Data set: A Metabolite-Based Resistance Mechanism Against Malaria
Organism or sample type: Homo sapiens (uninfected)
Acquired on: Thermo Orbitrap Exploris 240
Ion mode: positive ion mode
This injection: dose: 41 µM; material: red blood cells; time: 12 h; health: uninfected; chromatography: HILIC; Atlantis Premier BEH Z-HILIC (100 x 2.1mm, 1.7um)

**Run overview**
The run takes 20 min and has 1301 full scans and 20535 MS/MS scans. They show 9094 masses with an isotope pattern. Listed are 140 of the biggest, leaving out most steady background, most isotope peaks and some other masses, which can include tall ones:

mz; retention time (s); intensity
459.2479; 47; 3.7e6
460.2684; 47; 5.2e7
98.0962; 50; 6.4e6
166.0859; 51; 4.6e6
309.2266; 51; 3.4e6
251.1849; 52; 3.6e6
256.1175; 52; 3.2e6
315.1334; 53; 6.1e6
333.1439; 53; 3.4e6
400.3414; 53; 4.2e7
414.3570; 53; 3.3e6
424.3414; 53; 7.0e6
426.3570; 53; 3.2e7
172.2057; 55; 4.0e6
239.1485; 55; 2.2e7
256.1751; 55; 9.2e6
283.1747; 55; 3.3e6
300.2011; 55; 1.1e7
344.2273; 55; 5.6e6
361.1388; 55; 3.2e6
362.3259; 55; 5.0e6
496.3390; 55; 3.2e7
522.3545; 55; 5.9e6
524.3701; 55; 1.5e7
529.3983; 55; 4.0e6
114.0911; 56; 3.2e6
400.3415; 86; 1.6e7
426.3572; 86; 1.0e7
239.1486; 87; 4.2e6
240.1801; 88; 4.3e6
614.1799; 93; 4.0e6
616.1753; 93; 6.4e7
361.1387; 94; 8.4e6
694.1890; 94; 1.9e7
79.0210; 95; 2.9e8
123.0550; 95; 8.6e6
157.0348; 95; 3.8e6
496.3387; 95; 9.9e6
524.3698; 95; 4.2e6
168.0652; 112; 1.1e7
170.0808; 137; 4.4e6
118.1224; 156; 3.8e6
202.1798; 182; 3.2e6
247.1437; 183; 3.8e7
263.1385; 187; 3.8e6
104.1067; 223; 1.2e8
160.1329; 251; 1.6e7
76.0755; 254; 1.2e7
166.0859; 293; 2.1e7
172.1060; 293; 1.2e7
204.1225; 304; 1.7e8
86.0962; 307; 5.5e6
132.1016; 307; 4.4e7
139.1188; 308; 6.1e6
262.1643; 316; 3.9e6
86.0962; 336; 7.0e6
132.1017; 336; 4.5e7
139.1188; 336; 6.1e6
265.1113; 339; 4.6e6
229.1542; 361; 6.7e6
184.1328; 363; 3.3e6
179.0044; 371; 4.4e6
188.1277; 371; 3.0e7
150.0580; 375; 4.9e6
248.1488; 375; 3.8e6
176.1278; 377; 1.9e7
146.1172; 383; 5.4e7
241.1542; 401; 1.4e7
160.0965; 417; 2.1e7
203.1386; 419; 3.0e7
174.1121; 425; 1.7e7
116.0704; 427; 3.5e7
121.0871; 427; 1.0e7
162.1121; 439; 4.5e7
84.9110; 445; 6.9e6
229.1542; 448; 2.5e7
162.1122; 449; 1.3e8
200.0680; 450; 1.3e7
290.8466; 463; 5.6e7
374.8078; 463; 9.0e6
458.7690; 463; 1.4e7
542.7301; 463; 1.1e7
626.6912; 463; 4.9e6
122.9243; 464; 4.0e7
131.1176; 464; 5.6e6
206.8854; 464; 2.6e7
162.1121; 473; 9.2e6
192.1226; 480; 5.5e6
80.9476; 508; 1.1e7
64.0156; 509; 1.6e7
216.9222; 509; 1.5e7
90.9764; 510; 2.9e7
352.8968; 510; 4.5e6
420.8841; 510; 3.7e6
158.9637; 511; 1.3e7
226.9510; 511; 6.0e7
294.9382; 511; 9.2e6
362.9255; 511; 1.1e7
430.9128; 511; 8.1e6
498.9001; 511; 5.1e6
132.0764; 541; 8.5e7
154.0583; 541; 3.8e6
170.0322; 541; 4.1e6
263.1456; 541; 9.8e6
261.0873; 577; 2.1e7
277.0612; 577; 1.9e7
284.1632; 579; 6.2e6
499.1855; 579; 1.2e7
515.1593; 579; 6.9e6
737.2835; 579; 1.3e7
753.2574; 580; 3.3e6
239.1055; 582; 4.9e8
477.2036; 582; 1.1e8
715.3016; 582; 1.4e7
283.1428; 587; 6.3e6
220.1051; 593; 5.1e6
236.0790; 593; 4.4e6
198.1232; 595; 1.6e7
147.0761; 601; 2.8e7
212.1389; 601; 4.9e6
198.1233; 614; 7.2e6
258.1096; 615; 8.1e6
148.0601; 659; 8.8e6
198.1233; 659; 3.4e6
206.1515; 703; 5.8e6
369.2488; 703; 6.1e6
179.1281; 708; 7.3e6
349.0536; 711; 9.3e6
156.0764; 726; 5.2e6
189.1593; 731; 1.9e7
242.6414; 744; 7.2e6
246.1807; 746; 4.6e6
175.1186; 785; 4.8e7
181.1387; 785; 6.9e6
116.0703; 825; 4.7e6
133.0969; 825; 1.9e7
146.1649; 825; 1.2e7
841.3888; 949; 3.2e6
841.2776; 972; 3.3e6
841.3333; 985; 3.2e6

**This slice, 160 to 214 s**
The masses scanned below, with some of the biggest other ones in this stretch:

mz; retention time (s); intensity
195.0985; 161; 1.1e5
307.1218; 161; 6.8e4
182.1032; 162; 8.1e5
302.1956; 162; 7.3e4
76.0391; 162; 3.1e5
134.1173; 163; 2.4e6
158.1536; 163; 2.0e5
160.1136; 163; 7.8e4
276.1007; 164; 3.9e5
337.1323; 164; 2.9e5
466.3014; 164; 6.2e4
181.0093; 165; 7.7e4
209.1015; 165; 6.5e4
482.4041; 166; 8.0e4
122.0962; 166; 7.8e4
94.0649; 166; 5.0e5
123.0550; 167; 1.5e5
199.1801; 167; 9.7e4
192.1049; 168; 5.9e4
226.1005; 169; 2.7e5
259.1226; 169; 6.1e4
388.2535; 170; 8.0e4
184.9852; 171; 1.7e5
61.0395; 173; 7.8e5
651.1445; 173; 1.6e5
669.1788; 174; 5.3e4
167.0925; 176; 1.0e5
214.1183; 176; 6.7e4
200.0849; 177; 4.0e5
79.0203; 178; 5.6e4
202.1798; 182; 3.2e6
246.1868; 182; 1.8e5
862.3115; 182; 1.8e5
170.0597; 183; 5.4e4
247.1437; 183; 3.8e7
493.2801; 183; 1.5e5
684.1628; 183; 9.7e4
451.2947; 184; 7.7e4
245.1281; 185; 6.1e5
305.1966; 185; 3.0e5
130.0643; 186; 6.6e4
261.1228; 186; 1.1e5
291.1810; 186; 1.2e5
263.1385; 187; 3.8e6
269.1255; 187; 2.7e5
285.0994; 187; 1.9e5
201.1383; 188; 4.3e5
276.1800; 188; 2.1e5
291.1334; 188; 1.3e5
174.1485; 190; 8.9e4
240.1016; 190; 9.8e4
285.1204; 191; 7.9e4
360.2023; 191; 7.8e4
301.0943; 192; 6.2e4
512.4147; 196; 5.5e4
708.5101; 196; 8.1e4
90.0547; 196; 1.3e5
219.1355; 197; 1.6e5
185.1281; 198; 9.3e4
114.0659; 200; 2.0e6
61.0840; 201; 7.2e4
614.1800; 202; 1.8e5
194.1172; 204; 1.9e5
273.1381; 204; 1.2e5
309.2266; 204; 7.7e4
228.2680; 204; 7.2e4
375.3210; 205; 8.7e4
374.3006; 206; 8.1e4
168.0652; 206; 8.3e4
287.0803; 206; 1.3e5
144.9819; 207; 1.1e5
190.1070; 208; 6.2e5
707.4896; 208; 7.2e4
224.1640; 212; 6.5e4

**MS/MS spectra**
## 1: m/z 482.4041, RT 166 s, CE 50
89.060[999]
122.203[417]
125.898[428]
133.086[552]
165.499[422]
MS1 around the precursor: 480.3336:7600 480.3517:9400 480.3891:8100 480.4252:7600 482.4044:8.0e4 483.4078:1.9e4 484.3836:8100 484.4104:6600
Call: Ion C25H56NO7+, likely [M+NH4]+ of C25H52O7; structure open. A better scan would help confirm this.
Candidates for C25H52O7 [M+NH4]+, with the chance of each: 0.23 CCCCCCCCCCCCCOCCOCCOCCOCCOCCOCCO | 0.04 CC(C)CCCCCCCCCCOCCOCCOCCOCCOCCOCCO | 0.73 other

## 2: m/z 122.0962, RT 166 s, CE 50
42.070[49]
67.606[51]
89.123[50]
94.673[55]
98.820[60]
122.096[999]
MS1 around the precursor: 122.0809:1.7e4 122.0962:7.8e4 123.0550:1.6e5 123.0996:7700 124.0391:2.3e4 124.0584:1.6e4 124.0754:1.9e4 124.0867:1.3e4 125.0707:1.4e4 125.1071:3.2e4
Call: Best ion formula, uncertain: C8H12N+. This ion alone may not settle the call.

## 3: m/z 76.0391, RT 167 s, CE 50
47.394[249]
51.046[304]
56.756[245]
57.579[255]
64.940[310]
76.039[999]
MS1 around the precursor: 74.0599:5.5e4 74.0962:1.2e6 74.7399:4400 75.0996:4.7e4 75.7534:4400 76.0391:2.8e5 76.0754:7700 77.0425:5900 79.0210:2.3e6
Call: Best ion formula, uncertain: C2H6NO2+. A better scan would help confirm this. Much of the strong signal is not assigned to this ion.

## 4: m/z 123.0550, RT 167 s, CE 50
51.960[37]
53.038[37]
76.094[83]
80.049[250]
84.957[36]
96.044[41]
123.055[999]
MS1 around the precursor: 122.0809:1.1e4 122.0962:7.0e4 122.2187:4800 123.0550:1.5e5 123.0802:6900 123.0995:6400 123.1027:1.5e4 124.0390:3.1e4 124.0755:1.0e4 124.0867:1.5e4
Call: Tentatively Nicotinamide, NC(=O)c1cccnc1 (C6H6N2O, [M+H]+).
Annotated peaks: 53.038 C4H5+ loss of C2H2N2O | 80.049 C5H6N+ loss of HNCO | 96.044 C5H6NO+ loss of HCN | 123.055 C6H7N2O+ (precursor)
Candidates for C6H6N2O [M+H]+, with the chance of each: 0.61 Nicotinamide, NC(=O)c1cccnc1 | 0.12 Isonicotinamide, NC(=O)c1ccncc1 | 0.27 other

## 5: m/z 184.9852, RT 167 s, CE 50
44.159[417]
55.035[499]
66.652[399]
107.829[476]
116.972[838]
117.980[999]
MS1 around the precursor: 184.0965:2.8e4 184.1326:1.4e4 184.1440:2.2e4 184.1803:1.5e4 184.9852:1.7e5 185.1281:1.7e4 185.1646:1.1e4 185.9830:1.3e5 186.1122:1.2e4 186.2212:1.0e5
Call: Reads as inorganic or metal-containing ion. A better scan would help confirm this.

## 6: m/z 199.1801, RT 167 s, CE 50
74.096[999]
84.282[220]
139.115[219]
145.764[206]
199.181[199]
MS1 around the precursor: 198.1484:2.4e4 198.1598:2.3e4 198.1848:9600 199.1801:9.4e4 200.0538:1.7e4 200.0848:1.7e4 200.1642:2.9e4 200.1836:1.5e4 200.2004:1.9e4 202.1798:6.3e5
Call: Ion C11H23N2O+, likely [M+H]+ of C11H22N2O; structure open. A better scan would help confirm this.
Annotated peaks: 74.096 C4H12N+ | 199.181 C11H23N2O+ (precursor)
Candidates for C11H22N2O [M+H]+, with the chance of each: 0.32 3-cyclohexyl-1,1-diethylurea, CCN(CC)C(=O)NC1CCCCC1 | 0.68 other

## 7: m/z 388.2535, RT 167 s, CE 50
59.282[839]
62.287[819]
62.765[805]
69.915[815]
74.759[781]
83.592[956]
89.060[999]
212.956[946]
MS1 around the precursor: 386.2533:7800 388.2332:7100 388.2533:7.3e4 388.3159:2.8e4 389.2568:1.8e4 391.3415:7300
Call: Likely Octaethylene glycol, OCCOCCOCCOCCOCCOCCOCCOCCO (C16H34O9, [M+NH4]+). Much of the strong signal is not assigned to this ion.

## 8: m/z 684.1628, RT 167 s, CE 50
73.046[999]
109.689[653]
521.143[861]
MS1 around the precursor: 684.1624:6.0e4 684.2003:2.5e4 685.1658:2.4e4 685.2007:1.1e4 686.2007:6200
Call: Reads as siloxane background ion.

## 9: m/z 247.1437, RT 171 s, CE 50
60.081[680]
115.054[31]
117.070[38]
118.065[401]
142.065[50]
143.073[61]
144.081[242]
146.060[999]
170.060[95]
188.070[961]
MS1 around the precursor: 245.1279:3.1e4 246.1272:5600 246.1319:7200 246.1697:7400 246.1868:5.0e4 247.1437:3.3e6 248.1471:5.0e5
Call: Neutral formula C14H18N2O2 ([M+H]+); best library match Hypaphorine, SMILES C[N+](C)(C)C(Cc1c[nH]c2ccccc12)C(=O)[O-].
Annotated peaks: 60.081 C3H10N+ protonated trimethylamine | 115.054 C9H7+ | 117.070 C9H9+ | 118.065 C8H8N+ | 142.065 C10H8N+ | 144.081 C10H10N+ | 146.060 C9H8NO+ | 170.060 C11H8NO+ | 188.070 C11H10NO2+ loss of C3H9N

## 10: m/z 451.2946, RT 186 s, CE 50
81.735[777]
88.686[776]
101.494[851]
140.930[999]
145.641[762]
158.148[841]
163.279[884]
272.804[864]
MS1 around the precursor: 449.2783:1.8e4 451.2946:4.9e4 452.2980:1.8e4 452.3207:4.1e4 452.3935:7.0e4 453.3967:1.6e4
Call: Best ion formula, uncertain: C28H39N2O3+. Much of the strong signal is not assigned to this ion.

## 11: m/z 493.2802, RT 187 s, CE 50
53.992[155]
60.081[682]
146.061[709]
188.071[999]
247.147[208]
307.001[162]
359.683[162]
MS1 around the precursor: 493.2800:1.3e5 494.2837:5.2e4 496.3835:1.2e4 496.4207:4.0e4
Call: This mass peaks at the same time as that of scan 9, and the two masses fit one molecule, C14H18N2O2, as [M+H]+ there and [2M+H]+ here. The ion is then C28H37N4O4+.
Annotated peaks: 60.081 C3H10N+ | 146.061 C9H8NO+ | 188.071 C11H10NO2+

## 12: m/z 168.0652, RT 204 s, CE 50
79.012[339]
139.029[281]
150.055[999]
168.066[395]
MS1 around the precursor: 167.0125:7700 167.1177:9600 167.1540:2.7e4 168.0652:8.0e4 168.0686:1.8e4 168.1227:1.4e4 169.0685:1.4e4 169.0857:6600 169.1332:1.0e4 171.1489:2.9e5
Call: Ion C8H10NO3+, likely [M+H]+ of C8H9NO3; structure open.
Annotated peaks: 150.055 C8H8NO2+ loss of H2O | 168.066 C8H10NO3+ (precursor)
Candidates for C8H9NO3 [M+H]+, with the chance of each: 0.13 5-oxo-3,6,7,8-tetrahydropyrrolizine-2-carboxylic acid, O=C(O)C1=CC2CCC(=O)N2C1 | 0.05 Pyridoxal, Cc1ncc(CO)c(C=O)c1O | 0.03 4,5,6,7-tetrahydrofuro[3,2-b]pyridine-3-carboxylic acid, O=C(O)c1coc2c1NCCC2 | 0.79 other

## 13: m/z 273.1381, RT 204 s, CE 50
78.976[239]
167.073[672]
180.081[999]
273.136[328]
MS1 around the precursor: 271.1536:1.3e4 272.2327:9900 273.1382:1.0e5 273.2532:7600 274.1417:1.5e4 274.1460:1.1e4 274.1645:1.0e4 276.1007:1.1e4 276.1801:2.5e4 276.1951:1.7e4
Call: Best ion formula, uncertain: C19H17N2+.
Annotated peaks: 167.073 C12H9N+• | 180.081 C13H10N+ loss of C6H7N | 273.136 C19H17N2+ (precursor)
Candidates for C19H16N2 [M+H]+, with the chance of each: 0.16 N,N'-diphenylbenzenecarboximidamide, c1ccc(N=C(Nc2ccccc2)c2ccccc2)cc1 | 0.84 other

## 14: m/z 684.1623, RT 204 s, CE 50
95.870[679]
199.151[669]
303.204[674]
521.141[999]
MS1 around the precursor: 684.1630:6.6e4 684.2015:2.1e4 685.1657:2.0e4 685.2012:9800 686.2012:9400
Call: Reads as siloxane background ion. A better scan would help confirm this.

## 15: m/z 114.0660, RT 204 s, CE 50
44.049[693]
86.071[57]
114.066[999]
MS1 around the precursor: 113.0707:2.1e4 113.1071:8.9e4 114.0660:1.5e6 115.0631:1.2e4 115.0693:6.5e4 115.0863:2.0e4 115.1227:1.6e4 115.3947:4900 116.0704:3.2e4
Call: Likely Creatinine, CN1CC(=O)NC1=N or a close isomer (C4H7N3O, [M+H]+).
Annotated peaks: 44.049 C2H6N+ loss of C2H2N2O | 86.071 C3H8N3+ loss of CO | 114.066 C4H8N3O+ (precursor)
Candidates for C4H7N3O [M+H]+, with the chance of each: 0.49 Creatinine, CN1CC(=O)NC1=N | 0.51 other

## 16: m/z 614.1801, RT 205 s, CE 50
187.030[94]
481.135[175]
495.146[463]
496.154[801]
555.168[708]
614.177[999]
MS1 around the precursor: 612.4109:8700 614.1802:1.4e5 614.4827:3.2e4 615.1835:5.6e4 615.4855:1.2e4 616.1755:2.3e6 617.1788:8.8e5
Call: No annotation.

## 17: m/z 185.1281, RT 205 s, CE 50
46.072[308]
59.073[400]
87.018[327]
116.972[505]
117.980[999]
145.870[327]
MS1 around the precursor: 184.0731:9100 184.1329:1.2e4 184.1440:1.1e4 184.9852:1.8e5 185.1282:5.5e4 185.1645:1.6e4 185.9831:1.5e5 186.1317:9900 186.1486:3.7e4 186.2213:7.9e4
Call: Best ion formula, uncertain: C9H17N2O2+. Much of the strong signal is not assigned to this ion. The spectrum may be mixed.

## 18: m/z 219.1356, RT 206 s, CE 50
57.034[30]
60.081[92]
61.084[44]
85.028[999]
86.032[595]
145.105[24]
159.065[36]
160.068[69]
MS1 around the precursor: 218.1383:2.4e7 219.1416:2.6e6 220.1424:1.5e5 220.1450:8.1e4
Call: Small ions: 85.028 C4H5O2+, 60.081 C3H10N+. Commonly read as 85.028 (the acylcarnitine marker), though other structures fit. The spectrum may be mixed.

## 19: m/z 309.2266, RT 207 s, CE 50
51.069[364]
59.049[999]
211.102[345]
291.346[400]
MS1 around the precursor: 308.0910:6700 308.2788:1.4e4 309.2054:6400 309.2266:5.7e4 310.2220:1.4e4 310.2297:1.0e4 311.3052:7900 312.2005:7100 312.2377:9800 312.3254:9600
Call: Best ion formula, uncertain: C15H33O6+. Much of the strong signal is not assigned to this ion.

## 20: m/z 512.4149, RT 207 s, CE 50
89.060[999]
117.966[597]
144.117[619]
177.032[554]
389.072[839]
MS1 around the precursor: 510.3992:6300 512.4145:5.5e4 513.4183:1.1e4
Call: Best ion formula, uncertain: C26H58NO8+. Much of the strong signal is not assigned to this ion.

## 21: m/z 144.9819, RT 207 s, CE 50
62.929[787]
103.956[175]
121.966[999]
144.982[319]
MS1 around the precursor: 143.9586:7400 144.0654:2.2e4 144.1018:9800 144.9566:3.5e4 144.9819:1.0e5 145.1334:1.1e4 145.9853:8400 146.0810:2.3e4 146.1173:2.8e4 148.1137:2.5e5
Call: Reads as inorganic or metal-containing ion. A better scan would help confirm this.

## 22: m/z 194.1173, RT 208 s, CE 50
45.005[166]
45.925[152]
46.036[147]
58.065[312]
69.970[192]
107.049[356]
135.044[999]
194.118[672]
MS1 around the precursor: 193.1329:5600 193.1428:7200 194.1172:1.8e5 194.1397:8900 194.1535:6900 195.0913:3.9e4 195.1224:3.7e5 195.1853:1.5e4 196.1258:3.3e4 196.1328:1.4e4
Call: Precursor loses C3H9N to 135.044. Small ions: 107.049 C7H7O+, 58.065 C3H8N+.

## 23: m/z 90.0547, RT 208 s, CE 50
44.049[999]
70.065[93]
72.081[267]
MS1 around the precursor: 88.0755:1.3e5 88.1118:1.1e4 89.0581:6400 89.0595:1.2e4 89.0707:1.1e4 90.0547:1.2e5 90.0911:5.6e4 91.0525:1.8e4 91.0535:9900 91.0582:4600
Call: Ion C3H8NO2+, likely [M+H]+ of C3H7NO2; structure open.
Annotated peaks: 44.049 C2H6N+ loss of CH2O2

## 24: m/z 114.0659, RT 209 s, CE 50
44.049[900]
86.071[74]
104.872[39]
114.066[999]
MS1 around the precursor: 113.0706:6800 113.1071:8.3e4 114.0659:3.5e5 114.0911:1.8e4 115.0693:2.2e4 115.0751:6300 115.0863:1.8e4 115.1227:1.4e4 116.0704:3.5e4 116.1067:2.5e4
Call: Ion C4H8N3O+, likely [M+H]+ of C4H7N3O; structure open.
Annotated peaks: 44.049 C2H6N+ loss of C2H2N2O | 86.071 C3H8N3+ loss of CO | 114.066 C4H8N3O+ (precursor)
Candidates for C4H7N3O [M+H]+, with the chance of each: 0.37 Creatinine, CN1CC(=O)NC1=N | 0.63 other

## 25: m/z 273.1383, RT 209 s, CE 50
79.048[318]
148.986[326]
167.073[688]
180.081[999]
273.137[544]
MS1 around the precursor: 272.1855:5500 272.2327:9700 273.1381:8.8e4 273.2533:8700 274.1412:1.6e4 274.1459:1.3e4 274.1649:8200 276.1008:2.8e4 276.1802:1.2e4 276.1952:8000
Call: Best ion formula, uncertain: C19H17N2+.
Annotated peaks: 167.073 C12H9N+• | 180.081 C13H10N+ loss of C6H7N | 273.137 C19H17N2+ (precursor)
Candidates for C19H16N2 [M+H]+, with the chance of each: 0.28 N,N'-diphenylbenzenecarboximidamide, c1ccc(N=C(Nc2ccccc2)c2ccccc2)cc1 | 0.72 other

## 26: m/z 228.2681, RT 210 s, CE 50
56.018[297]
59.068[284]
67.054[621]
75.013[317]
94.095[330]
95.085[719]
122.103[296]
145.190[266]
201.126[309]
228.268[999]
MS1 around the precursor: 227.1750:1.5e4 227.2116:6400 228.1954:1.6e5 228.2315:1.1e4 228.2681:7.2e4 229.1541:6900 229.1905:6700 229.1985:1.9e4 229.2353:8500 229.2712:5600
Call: Best ion formula, uncertain: C15H34N+. The spectrum may be mixed.

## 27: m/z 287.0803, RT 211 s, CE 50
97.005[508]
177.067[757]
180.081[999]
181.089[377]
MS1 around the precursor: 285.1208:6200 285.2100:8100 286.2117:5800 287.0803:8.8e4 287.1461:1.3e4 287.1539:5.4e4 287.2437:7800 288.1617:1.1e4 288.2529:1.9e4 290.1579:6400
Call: Best ion formula, uncertain: C9H21O6P2+. A better scan would help confirm this. Much of the strong signal is not assigned to this ion.

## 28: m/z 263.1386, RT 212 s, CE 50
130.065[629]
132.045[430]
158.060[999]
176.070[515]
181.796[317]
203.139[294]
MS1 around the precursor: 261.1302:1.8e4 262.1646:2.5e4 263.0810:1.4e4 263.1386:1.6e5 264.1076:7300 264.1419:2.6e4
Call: The ion is C14H19N2O3+.
Annotated peaks: 130.065 C9H8N+ | 132.045 C8H6NO+ | 158.060 C10H8NO+ | 176.070 C10H10NO2+ loss of C4H9NO
Candidates for C14H18N2O3 [M]+, with the chance of each: 0.18 C[N+](C)(C)C(Cc1c[nH]c2ccc(O)cc12)C(=O)[O-] | 0.82 other

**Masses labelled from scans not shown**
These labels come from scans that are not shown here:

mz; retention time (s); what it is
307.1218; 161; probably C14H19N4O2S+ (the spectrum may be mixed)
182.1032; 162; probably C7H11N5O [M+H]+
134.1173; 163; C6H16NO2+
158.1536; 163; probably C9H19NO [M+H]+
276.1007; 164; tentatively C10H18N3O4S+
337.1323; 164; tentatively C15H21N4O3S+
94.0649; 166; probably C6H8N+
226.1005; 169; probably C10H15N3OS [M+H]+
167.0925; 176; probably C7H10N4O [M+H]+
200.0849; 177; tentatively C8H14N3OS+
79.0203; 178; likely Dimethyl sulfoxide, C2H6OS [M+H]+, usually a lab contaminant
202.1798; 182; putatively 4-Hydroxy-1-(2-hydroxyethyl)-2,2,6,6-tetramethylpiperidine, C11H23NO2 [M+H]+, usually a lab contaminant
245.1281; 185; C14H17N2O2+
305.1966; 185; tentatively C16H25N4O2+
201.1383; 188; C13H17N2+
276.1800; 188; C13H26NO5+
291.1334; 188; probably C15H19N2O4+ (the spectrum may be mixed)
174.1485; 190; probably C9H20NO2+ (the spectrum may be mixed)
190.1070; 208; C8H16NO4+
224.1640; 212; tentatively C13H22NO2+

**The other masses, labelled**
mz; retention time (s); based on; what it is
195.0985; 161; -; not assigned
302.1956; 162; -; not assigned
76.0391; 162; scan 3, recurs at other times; tentatively C2H6NO2+ (the spectrum may be mixed) (perhaps background, or a peak's tail)
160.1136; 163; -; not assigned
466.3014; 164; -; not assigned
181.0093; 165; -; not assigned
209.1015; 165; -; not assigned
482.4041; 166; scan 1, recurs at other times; probably C25H52O7 [M+NH4]+ (perhaps background, or a peak's tail)
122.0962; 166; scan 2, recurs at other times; tentatively C8H12N+ (perhaps background, or a peak's tail)
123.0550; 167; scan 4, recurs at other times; tentatively Nicotinamide, C6H6N2O [M+H]+ (perhaps background, or a peak's tail)
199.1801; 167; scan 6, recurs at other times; probably C11H22N2O [M+H]+ (perhaps background, or a peak's tail)
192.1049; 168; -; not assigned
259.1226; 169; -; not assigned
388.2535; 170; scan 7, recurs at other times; likely Octaethylene glycol, C16H34O9 [M+NH4]+ (the spectrum may be mixed), usually a lab contaminant (perhaps background, or a peak's tail)
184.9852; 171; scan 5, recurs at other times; probably an inorganic or metal-containing ion (perhaps background, or a peak's tail)
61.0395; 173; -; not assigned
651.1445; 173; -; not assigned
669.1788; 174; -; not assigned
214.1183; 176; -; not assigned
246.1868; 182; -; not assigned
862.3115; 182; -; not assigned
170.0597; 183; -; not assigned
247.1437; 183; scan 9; putatively Hypaphorine, C14H18N2O2 [M+H]+
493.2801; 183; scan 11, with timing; probably [2M+H]+ of the molecule that gives 247.1437 (putatively Hypaphorine)
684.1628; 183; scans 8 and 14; probably a siloxane background ion
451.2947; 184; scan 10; tentatively C28H39N2O3+ (the spectrum may be mixed)
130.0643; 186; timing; probably an in-source fragment of the molecule that gives 263.1385 (C14H18N2O3)
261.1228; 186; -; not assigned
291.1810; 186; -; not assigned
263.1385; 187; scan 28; C14H19N2O3+, which with 285.1204, 301.0943 and 130.0643 fits [M+H]+ of C14H18N2O3
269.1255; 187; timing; probably [M+Na]+ of the molecule that gives 247.1437 (putatively Hypaphorine)
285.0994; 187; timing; probably [M+K]+ of the molecule that gives 247.1437 (putatively Hypaphorine)
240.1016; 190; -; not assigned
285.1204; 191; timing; probably [M+Na]+ of the molecule that gives 263.1385 (C14H18N2O3)
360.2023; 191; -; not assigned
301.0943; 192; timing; probably [M+K]+ of the molecule that gives 263.1385 (C14H18N2O3)
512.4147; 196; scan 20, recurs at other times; tentatively C26H58NO8+ (the spectrum may be mixed) (perhaps background, or a peak's tail)
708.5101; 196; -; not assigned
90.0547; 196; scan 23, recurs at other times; probably C3H7NO2 [M+H]+ (perhaps background, or a peak's tail)
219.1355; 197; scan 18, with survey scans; probably an isotope peak of 218.1383
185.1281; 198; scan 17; tentatively C9H17N2O2+ (the spectrum may be mixed)
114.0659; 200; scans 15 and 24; likely Creatinine or an isomer, C4H7N3O [M+H]+
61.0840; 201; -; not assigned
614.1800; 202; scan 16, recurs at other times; not assigned (perhaps background, or a peak's tail)
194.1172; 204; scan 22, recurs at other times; not assigned (perhaps background, or a peak's tail)
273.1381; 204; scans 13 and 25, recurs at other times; tentatively C19H17N2+ (perhaps background, or a peak's tail)
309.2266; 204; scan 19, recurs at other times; tentatively C15H33O6+ (the spectrum may be mixed) (perhaps background, or a peak's tail)
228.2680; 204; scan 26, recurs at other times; tentatively C15H34N+ (the spectrum may be mixed) (perhaps background, or a peak's tail)
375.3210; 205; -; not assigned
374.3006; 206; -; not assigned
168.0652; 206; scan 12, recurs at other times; probably C8H9NO3 [M+H]+ (perhaps background, or a peak's tail)
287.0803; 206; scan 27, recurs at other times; tentatively C9H21O6P2+ (the spectrum may be mixed) (perhaps background, or a peak's tail)
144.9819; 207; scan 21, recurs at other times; probably an inorganic or metal-containing ion (perhaps background, or a peak's tail)
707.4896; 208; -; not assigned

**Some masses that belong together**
- At 183 s, 4 masses probably come from one molecule, putatively Hypaphorine (C14H18N2O2): 247.1437 [M+H]+, 269.1255 [M+Na]+, 285.0994 [M+K]+ and 493.2801 [2M+H]+.
- At 187 s, 4 masses probably come from one molecule, C14H18N2O3: 263.1385 [M+H]+, 285.1204 [M+Na]+, 301.0943 [M+K]+ and 130.0643 fragment.